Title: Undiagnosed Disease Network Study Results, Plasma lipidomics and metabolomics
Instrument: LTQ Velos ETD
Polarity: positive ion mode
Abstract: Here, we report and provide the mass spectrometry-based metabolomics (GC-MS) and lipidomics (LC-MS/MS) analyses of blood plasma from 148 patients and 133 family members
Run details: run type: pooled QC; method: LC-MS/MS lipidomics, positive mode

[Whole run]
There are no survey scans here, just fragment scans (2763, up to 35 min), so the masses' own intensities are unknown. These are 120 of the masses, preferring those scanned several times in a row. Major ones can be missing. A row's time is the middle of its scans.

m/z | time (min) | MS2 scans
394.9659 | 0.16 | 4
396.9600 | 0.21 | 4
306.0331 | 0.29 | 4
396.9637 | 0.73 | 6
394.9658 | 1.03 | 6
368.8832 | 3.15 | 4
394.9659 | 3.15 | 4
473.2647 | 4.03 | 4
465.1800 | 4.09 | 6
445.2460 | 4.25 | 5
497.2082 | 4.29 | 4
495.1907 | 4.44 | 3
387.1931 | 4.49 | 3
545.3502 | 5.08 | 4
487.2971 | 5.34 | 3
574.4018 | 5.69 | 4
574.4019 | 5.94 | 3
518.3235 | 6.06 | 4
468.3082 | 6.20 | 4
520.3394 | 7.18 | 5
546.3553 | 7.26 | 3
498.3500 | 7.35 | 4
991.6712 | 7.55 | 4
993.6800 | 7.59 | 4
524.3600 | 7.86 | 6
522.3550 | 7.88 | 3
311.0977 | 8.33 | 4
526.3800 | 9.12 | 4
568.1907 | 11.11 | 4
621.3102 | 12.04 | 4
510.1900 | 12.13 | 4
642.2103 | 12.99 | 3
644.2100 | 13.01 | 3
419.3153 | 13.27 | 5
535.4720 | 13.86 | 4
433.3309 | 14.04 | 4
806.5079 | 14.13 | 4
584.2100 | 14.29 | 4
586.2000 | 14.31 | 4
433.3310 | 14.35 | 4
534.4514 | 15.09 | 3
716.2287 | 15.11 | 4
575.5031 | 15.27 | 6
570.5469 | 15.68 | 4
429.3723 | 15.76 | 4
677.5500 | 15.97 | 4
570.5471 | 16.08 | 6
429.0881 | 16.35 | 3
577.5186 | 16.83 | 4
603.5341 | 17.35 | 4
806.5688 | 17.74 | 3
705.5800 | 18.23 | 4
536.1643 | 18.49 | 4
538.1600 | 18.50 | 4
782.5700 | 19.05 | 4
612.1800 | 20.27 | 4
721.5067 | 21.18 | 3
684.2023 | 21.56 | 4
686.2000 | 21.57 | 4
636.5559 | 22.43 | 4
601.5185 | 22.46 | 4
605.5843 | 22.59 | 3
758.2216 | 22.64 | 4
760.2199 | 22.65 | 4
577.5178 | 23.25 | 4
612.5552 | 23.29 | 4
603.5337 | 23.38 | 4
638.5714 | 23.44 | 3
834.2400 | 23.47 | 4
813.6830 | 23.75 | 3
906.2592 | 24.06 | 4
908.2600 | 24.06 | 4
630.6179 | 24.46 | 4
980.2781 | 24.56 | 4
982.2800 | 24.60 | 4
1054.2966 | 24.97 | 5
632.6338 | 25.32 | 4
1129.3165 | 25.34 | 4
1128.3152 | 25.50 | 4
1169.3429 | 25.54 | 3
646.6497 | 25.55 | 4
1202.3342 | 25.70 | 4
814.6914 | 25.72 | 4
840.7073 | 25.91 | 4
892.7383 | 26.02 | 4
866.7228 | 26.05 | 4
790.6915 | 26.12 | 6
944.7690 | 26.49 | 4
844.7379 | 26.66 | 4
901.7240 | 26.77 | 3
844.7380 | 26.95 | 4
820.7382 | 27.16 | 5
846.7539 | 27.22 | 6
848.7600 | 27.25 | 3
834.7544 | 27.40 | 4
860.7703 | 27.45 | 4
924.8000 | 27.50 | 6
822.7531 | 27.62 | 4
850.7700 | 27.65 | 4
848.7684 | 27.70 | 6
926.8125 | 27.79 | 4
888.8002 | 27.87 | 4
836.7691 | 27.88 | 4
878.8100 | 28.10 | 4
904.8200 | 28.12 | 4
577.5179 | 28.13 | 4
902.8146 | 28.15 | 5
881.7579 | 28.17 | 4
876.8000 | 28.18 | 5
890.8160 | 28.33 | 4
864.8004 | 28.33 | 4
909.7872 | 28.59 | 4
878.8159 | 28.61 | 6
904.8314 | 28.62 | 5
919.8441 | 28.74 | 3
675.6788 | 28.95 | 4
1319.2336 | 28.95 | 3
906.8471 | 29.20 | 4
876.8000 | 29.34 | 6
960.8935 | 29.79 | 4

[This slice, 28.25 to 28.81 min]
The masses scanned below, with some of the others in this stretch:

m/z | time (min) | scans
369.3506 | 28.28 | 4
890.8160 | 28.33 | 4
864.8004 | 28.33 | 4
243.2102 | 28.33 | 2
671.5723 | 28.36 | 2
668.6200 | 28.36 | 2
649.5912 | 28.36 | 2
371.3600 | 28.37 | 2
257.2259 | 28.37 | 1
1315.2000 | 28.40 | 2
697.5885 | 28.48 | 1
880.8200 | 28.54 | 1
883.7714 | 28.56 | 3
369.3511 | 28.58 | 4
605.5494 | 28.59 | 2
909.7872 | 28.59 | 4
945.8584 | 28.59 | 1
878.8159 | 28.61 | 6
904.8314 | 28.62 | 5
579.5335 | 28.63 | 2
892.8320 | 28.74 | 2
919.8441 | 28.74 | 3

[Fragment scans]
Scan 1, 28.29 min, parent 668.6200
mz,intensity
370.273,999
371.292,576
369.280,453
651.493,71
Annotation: Best ion formula, uncertain: C41H82NO5+. This scan alone may not settle the call. Some main peaks are unassigned, so the spectrum may be mixed.

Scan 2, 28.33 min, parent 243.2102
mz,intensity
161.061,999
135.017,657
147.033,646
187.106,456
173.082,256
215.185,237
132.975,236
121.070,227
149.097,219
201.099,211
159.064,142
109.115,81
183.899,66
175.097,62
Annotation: Composition C18H27+; not identified further. This scan alone may not settle the call. Some main peaks are unassigned, so the spectrum may be mixed.

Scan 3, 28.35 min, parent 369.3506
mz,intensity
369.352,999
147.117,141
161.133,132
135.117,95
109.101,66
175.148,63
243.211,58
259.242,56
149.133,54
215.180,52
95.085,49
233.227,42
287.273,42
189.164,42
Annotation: Composition C27H45+; not identified further. Likely class: Steroids and steroid derivatives.
Annotated peaks:
  369.352: precursor
  287.273: C21H35+ loss of C6H10
  259.242: C19H31+
  243.211: C18H27+
  233.227: C17H29+
  215.180: C16H23+
  189.164: C14H21+
  175.148: C13H19+
  161.133: C12H17+
  149.133: C11H17+
  147.117: C11H15+
  135.117: C10H15+
  109.101: C8H13+
  95.085: C7H11+

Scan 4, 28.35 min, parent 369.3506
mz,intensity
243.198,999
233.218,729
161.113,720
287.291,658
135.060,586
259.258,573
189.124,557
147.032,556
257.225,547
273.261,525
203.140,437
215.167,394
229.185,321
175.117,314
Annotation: Composition C27H45+; not identified further. This scan alone may not settle the call. Some main peaks are unassigned, so the spectrum may be mixed.

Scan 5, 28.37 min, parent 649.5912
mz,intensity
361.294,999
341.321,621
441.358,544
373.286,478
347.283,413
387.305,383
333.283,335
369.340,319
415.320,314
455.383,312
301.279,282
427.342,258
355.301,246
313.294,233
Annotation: Best ion formula, uncertain: C45H77O2+. This scan alone may not settle the call. Some main peaks are unassigned, so the spectrum may be mixed.

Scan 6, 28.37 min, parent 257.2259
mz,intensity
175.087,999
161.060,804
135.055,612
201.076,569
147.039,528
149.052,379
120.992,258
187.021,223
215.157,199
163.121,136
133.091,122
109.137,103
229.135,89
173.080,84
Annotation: Composition C19H29+; not identified further. This scan alone may not settle the call. Some main peaks are unassigned, so the spectrum may be mixed.

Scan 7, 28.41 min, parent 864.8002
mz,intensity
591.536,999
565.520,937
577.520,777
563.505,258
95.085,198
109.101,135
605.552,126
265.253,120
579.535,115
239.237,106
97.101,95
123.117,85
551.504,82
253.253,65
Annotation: Lipid: TG 51:1 (C54H102O6, [M+NH4]+).
Annotated peaks:
  605.552: C39H73O4+
  591.536: C38H71O4+
  579.535: C37H71O4+
  577.520: C37H69O4+
  565.520: C36H69O4+
  563.505: C36H67O4+
  551.504: C35H67O4+
  265.253: C18H33O+
  253.253: C17H33O+
  239.237: C16H31O+
  123.117: C9H15+
  109.101: C8H13+
  97.101: C7H13+
  95.085: C7H11+

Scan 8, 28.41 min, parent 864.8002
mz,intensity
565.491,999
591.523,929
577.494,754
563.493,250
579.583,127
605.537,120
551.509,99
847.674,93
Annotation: Best ion formula, uncertain: C54H106NO6+. Some main peaks are unassigned, so the spectrum may be mixed.

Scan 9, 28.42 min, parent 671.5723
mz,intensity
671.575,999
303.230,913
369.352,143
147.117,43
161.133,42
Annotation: A weak lead: CE 18:2, C45H76O2, [M+Na]+.
Annotated peaks:
  671.575: precursor
  369.352: C27H45+
  303.230: C18H32NaO2+
  161.133: C12H17+
  147.117: C11H15+

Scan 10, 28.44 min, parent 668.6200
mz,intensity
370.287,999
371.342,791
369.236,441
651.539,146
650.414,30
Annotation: Best ion formula, uncertain: C41H82NO5+. This scan alone may not settle the call. Some main peaks are unassigned, so the spectrum may be mixed.

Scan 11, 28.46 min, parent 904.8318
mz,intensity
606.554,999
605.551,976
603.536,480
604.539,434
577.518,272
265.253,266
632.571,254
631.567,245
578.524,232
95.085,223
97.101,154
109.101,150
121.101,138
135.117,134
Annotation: Lipid: TG 54:2 (C57H106O6, [M+NH4]+).
Annotated peaks:
  631.567: C41H75O4+
  605.551: C39H73O4+
  603.536: C39H71O4+
  577.518: C37H69O4+
  265.253: C18H33O+
  135.117: C10H15+
  121.101: C9H13+
  109.101: C8H13+
  97.101: C7H13+
  95.085: C7H11+

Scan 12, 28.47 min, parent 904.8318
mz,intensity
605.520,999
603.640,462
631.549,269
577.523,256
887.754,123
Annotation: Best ion formula, uncertain: C57H110NO6+. Some main peaks are unassigned, so the spectrum may be mixed.

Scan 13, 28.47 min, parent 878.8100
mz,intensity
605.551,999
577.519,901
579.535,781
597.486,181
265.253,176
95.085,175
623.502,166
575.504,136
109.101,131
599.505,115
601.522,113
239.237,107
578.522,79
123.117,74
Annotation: Best ion formula, uncertain: C55H106NO6+.

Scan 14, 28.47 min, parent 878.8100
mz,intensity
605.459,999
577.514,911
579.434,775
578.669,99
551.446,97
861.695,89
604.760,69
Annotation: Best ion formula, uncertain: C55H106NO6+. What was isolated is the M+2 isotope of that ion.

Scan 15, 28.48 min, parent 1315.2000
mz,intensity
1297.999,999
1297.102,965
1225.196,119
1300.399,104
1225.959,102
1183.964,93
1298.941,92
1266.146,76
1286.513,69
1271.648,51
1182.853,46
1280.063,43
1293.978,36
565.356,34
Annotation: Best ion formula, uncertain: C90H156NO4+. This ion alone may not settle the call. Some main peaks are unassigned, so the spectrum may be mixed.

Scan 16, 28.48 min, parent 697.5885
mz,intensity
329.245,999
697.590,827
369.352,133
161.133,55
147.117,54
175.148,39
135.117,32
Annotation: Ion C47H78NaO2+, likely [M+Na]+ of C47H78O2; structure open. Likely class: Steroids and steroid derivatives.
Annotated peaks:
  697.590: precursor
  369.352: C27H45+
  329.245: C20H34NaO2+
  161.133: C12H17+
  147.117: C11H15+

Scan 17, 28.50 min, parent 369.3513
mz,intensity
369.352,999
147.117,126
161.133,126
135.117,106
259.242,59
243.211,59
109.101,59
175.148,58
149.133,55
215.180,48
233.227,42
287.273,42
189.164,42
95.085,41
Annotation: Composition C27H45+; not identified further. Likely class: Steroids and steroid derivatives.
Annotated peaks:
  369.352: precursor
  287.273: C21H35+ loss of C6H10
  259.242: C19H31+
  243.211: C18H27+
  233.227: C17H29+
  215.180: C16H23+
  189.164: C14H21+
  175.148: C13H19+
  161.133: C12H17+
  149.133: C11H17+
  147.117: C11H15+
  135.117: C10H15+
  109.101: C8H13+
  95.085: C7H11+

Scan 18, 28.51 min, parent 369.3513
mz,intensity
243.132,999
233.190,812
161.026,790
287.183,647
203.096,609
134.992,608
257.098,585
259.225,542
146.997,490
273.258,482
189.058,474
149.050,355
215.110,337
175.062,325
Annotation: Composition C27H45+; not identified further. This scan alone may not settle the call. Some main peaks are unassigned, so the spectrum may be mixed.

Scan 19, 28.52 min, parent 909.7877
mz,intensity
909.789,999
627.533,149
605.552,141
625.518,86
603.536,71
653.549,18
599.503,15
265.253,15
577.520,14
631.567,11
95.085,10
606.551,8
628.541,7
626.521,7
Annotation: Comes out with scan 11, and the two masses fit one molecule, C57H106O6, as [M+NH4]+ there and [M+Na]+ here. The ion is then C57H106NaO6+.
Annotated peaks:
  909.789: precursor
  653.549: C41H74NaO4+
  631.567: C41H75O4+
  625.518: C39H70NaO4+
  605.552: C39H73O4+
  603.536: C39H71O4+
  577.520: C37H69O4+
  265.253: C18H33O+
  95.085: C7H11+

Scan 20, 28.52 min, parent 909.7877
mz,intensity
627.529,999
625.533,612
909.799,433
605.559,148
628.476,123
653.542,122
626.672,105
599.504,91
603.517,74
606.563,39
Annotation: Appears at about the same time as scan 11, and the two masses fit one molecule, C57H106O6, as [M+NH4]+ there and [M+Na]+ here. The ion is then C57H106NaO6+.

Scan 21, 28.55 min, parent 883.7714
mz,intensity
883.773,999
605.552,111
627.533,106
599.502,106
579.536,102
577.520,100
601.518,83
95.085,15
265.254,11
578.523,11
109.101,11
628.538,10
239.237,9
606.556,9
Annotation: Ion C55H104NaO6+, likely [M+Na]+ of C55H104O6; structure open. Likely class: Glycerolipids.
Annotated peaks:
  883.773: precursor
  627.533: C39H72NaO4+
  605.552: C39H73O4+
  599.502: C37H68NaO4+
  579.536: C37H71O4+
  577.520: C37H69O4+
  265.254: C18H33O+
  239.237: C16H31O+
  109.101: C8H13+
  95.085: C7H11+

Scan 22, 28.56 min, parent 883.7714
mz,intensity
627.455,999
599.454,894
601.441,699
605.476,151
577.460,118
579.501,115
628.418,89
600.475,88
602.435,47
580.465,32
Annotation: Composition C55H104NaO6+; not identified further. This scan alone may not settle the call. Some main peaks are unassigned, so the spectrum may be mixed.

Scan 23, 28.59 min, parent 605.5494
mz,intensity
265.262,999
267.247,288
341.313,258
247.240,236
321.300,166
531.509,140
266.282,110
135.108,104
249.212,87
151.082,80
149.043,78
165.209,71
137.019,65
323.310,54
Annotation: Composition C39H73O4+; not identified further. This scan alone may not settle the call. Some main peaks are unassigned, so the spectrum may be mixed.

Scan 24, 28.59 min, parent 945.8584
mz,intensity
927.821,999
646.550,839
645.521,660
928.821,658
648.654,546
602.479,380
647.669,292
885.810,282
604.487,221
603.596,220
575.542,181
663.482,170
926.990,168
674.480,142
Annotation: Best ion formula, uncertain: C59H113N2O6+. This ion alone may not settle the call.

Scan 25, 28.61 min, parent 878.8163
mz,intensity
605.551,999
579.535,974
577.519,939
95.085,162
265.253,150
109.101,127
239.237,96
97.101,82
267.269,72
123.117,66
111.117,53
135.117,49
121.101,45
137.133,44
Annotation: Elutes with scan 21, and together they fit one molecule, C55H104O6, as [M+Na]+ there and [M+NH4]+ here. Lipid: TG 52:1 (C55H104O6, [M+NH4]+).
Annotated peaks:
  605.551: C39H73O4+
  579.535: C37H71O4+
  577.519: C37H69O4+
  267.269: C18H35O+
  265.253: C18H33O+
  239.237: C16H31O+
  137.133: C10H17+
  135.117: C10H15+
  123.117: C9H15+
  121.101: C9H13+
  111.117: C8H15+
  109.101: C8H13+
  97.101: C7H13+
  95.085: C7H11+

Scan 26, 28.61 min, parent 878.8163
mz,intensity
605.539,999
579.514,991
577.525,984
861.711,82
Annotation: Elutes with scan 21, and the two masses fit one molecule, C55H104O6, as [M+Na]+ there and [M+NH4]+ here. That would make the ion C55H108NO6+.

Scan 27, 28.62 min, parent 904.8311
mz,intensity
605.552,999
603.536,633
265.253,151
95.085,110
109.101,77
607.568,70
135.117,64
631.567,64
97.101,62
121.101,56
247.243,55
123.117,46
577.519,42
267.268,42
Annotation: [M+NH4]+ of TG 54:2, C57H106O6 (rule-based lipid annotation). Only the total of carbons and double bonds is known.
Annotated peaks:
  631.567: C41H75O4+
  607.568: C39H75O4+
  605.552: C39H73O4+
  603.536: C39H71O4+
  577.519: C37H69O4+
  267.268: C18H35O+
  265.253: C18H33O+
  247.243: C18H31+
  135.117: C10H15+
  123.117: C9H15+
  121.101: C9H13+
  109.101: C8H13+
  97.101: C7H13+
  95.085: C7H11+

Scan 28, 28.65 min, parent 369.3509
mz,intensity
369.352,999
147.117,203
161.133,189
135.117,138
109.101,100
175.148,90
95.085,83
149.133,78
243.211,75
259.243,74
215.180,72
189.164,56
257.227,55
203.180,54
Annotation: Composition C27H45+; not identified further. Likely class: Steroids and steroid derivatives.
Annotated peaks:
  369.352: precursor
  259.243: C19H31+
  257.227: C19H29+
  243.211: C18H27+
  215.180: C16H23+
  203.180: C15H23+
  189.164: C14H21+
  175.148: C13H19+
  161.133: C12H17+
  149.133: C11H17+
  147.117: C11H15+
  135.117: C10H15+
  109.101: C8H13+
  95.085: C7H11+

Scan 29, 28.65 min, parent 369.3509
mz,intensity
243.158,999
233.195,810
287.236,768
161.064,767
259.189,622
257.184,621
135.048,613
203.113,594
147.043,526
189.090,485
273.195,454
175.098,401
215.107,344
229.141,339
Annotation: Composition C27H45+; not identified further. This scan alone may not settle the call. Some main peaks are unassigned, so the spectrum may be mixed.

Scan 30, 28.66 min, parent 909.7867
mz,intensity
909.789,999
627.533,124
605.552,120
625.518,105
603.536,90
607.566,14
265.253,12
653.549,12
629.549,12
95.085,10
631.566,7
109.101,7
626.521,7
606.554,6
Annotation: This mass peaks at the same time as that of scan 11, and together they fit one molecule, C57H106O6, as [M+NH4]+ there and [M+Na]+ here. That would make the ion C57H106NaO6+.
Annotated peaks:
  909.789: precursor
  653.549: C41H74NaO4+
  625.518: C39H70NaO4+
  605.552: C39H73O4+
  603.536: C39H71O4+
  265.253: C18H33O+
  109.101: C8H13+
  95.085: C7H11+

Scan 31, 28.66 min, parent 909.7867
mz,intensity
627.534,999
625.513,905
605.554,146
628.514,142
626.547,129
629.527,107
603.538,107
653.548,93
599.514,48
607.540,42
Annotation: This mass peaks at the same time as that of scan 11, and the two masses fit one molecule, C57H106O6, as [M+NH4]+ there and [M+Na]+ here. That would make the ion C57H106NaO6+.

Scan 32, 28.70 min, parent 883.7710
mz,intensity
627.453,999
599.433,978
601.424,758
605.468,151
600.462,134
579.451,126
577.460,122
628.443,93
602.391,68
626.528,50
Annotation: Elutes with scan 25, and together they fit one molecule, C55H104O6, as [M+NH4]+ there and [M+Na]+ here. So this ion is probably C55H104NaO6+.

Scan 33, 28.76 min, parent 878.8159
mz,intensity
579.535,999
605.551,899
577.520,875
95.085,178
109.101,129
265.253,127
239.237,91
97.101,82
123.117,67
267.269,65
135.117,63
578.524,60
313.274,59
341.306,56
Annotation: This mass peaks at the same time as that of scan 21, and together they fit one molecule, C55H104O6, as [M+Na]+ there and [M+NH4]+ here. Lipid: TG 52:1 (C55H104O6, [M+NH4]+).
Annotated peaks:
  605.551: C39H73O4+
  579.535: C37H71O4+
  577.520: C37H69O4+
  341.306: C21H41O3+
  313.274: C19H37O3+
  267.269: C18H35O+
  265.253: C18H33O+
  239.237: C16H31O+
  135.117: C10H15+
  123.117: C9H15+
  109.101: C8H13+
  97.101: C7H13+
  95.085: C7H11+

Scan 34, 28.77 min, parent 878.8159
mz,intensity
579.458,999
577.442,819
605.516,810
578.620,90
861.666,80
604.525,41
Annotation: This mass peaks at the same time as that of scan 21, and together they fit one molecule, C55H104O6, as [M+Na]+ there and [M+NH4]+ here. So this ion is probably C55H108NO6+.

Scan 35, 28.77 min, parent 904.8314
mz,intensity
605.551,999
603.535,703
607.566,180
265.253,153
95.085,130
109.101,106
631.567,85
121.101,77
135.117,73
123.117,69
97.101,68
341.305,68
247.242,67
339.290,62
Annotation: triacylglycerol; TG 54:2; C57H106O6; [M+NH4]+.
Annotated peaks:
  631.567: C41H75O4+
  607.566: C39H75O4+
  605.551: C39H73O4+
  603.535: C39H71O4+
  341.305: C21H41O3+
  339.290: C21H39O3+
  265.253: C18H33O+
  247.242: C18H31+
  135.117: C10H15+
  123.117: C9H15+
  121.101: C9H13+
  109.101: C8H13+
  97.101: C7H13+
  95.085: C7H11+

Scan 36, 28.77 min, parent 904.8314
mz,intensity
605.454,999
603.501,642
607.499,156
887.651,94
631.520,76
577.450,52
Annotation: Best ion formula, uncertain: C57H110NO6+. Some main peaks are unassigned, so the spectrum may be mixed.

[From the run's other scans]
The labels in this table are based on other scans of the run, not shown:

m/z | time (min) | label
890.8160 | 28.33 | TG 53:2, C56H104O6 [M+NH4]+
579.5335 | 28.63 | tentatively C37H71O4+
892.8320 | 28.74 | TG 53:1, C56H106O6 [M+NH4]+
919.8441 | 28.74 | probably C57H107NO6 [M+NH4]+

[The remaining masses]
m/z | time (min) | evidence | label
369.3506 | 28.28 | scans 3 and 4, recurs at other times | C27H45+ (perhaps background, or a peak's tail)
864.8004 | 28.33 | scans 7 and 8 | TG 51:1, C54H102O6 [M+NH4]+
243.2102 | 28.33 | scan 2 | probably C18H27+ (the spectrum may be mixed)
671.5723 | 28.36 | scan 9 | tentatively CE 18:2, C45H76O2 [M+Na]+
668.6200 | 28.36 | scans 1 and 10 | tentatively C41H82NO5+ (the spectrum may be mixed)
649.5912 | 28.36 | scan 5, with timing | probably [M+H]+ of the molecule that gives 671.5723 (tentatively CE 18:2)
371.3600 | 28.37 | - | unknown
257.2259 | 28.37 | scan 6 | probably C19H29+ (the spectrum may be mixed)
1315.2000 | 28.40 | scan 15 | tentatively C90H156NO4+ (the spectrum may be mixed)
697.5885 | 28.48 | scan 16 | probably C47H78O2 [M+Na]+
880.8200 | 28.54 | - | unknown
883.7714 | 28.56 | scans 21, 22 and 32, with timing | probably [M+Na]+ of the molecule that gives 878.8159 (TG 52:1)
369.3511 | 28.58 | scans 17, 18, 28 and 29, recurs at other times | C27H45+ (perhaps background, or a peak's tail)
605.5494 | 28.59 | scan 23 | probably C39H73O4+ (the spectrum may be mixed)
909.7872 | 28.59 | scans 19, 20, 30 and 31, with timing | probably [M+Na]+ of the molecule that gives 904.8314 (TG 54:2)
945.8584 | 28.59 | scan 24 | tentatively C59H113N2O6+
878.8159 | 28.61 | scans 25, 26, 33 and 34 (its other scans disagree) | TG 52:1, C55H104O6 [M+NH4]+
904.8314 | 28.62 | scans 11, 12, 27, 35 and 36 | TG 54:2, C57H106O6 [M+NH4]+

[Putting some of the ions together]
- At 28.36 min, 2 masses probably come from one molecule, tentatively CE 18:2 (C45H76O2): 671.5723 [M+Na]+ and 649.5912 [M+H]+.
- At 28.61 min, 2 masses probably come from one molecule, TG 52:1 (C55H104O6): 878.8159 [M+NH4]+ and 883.7714 [M+Na]+.
- At 28.62 min, 2 masses probably come from one molecule, TG 54:2 (C57H106O6): 904.8314 [M+NH4]+ and 909.7872 [M+Na]+.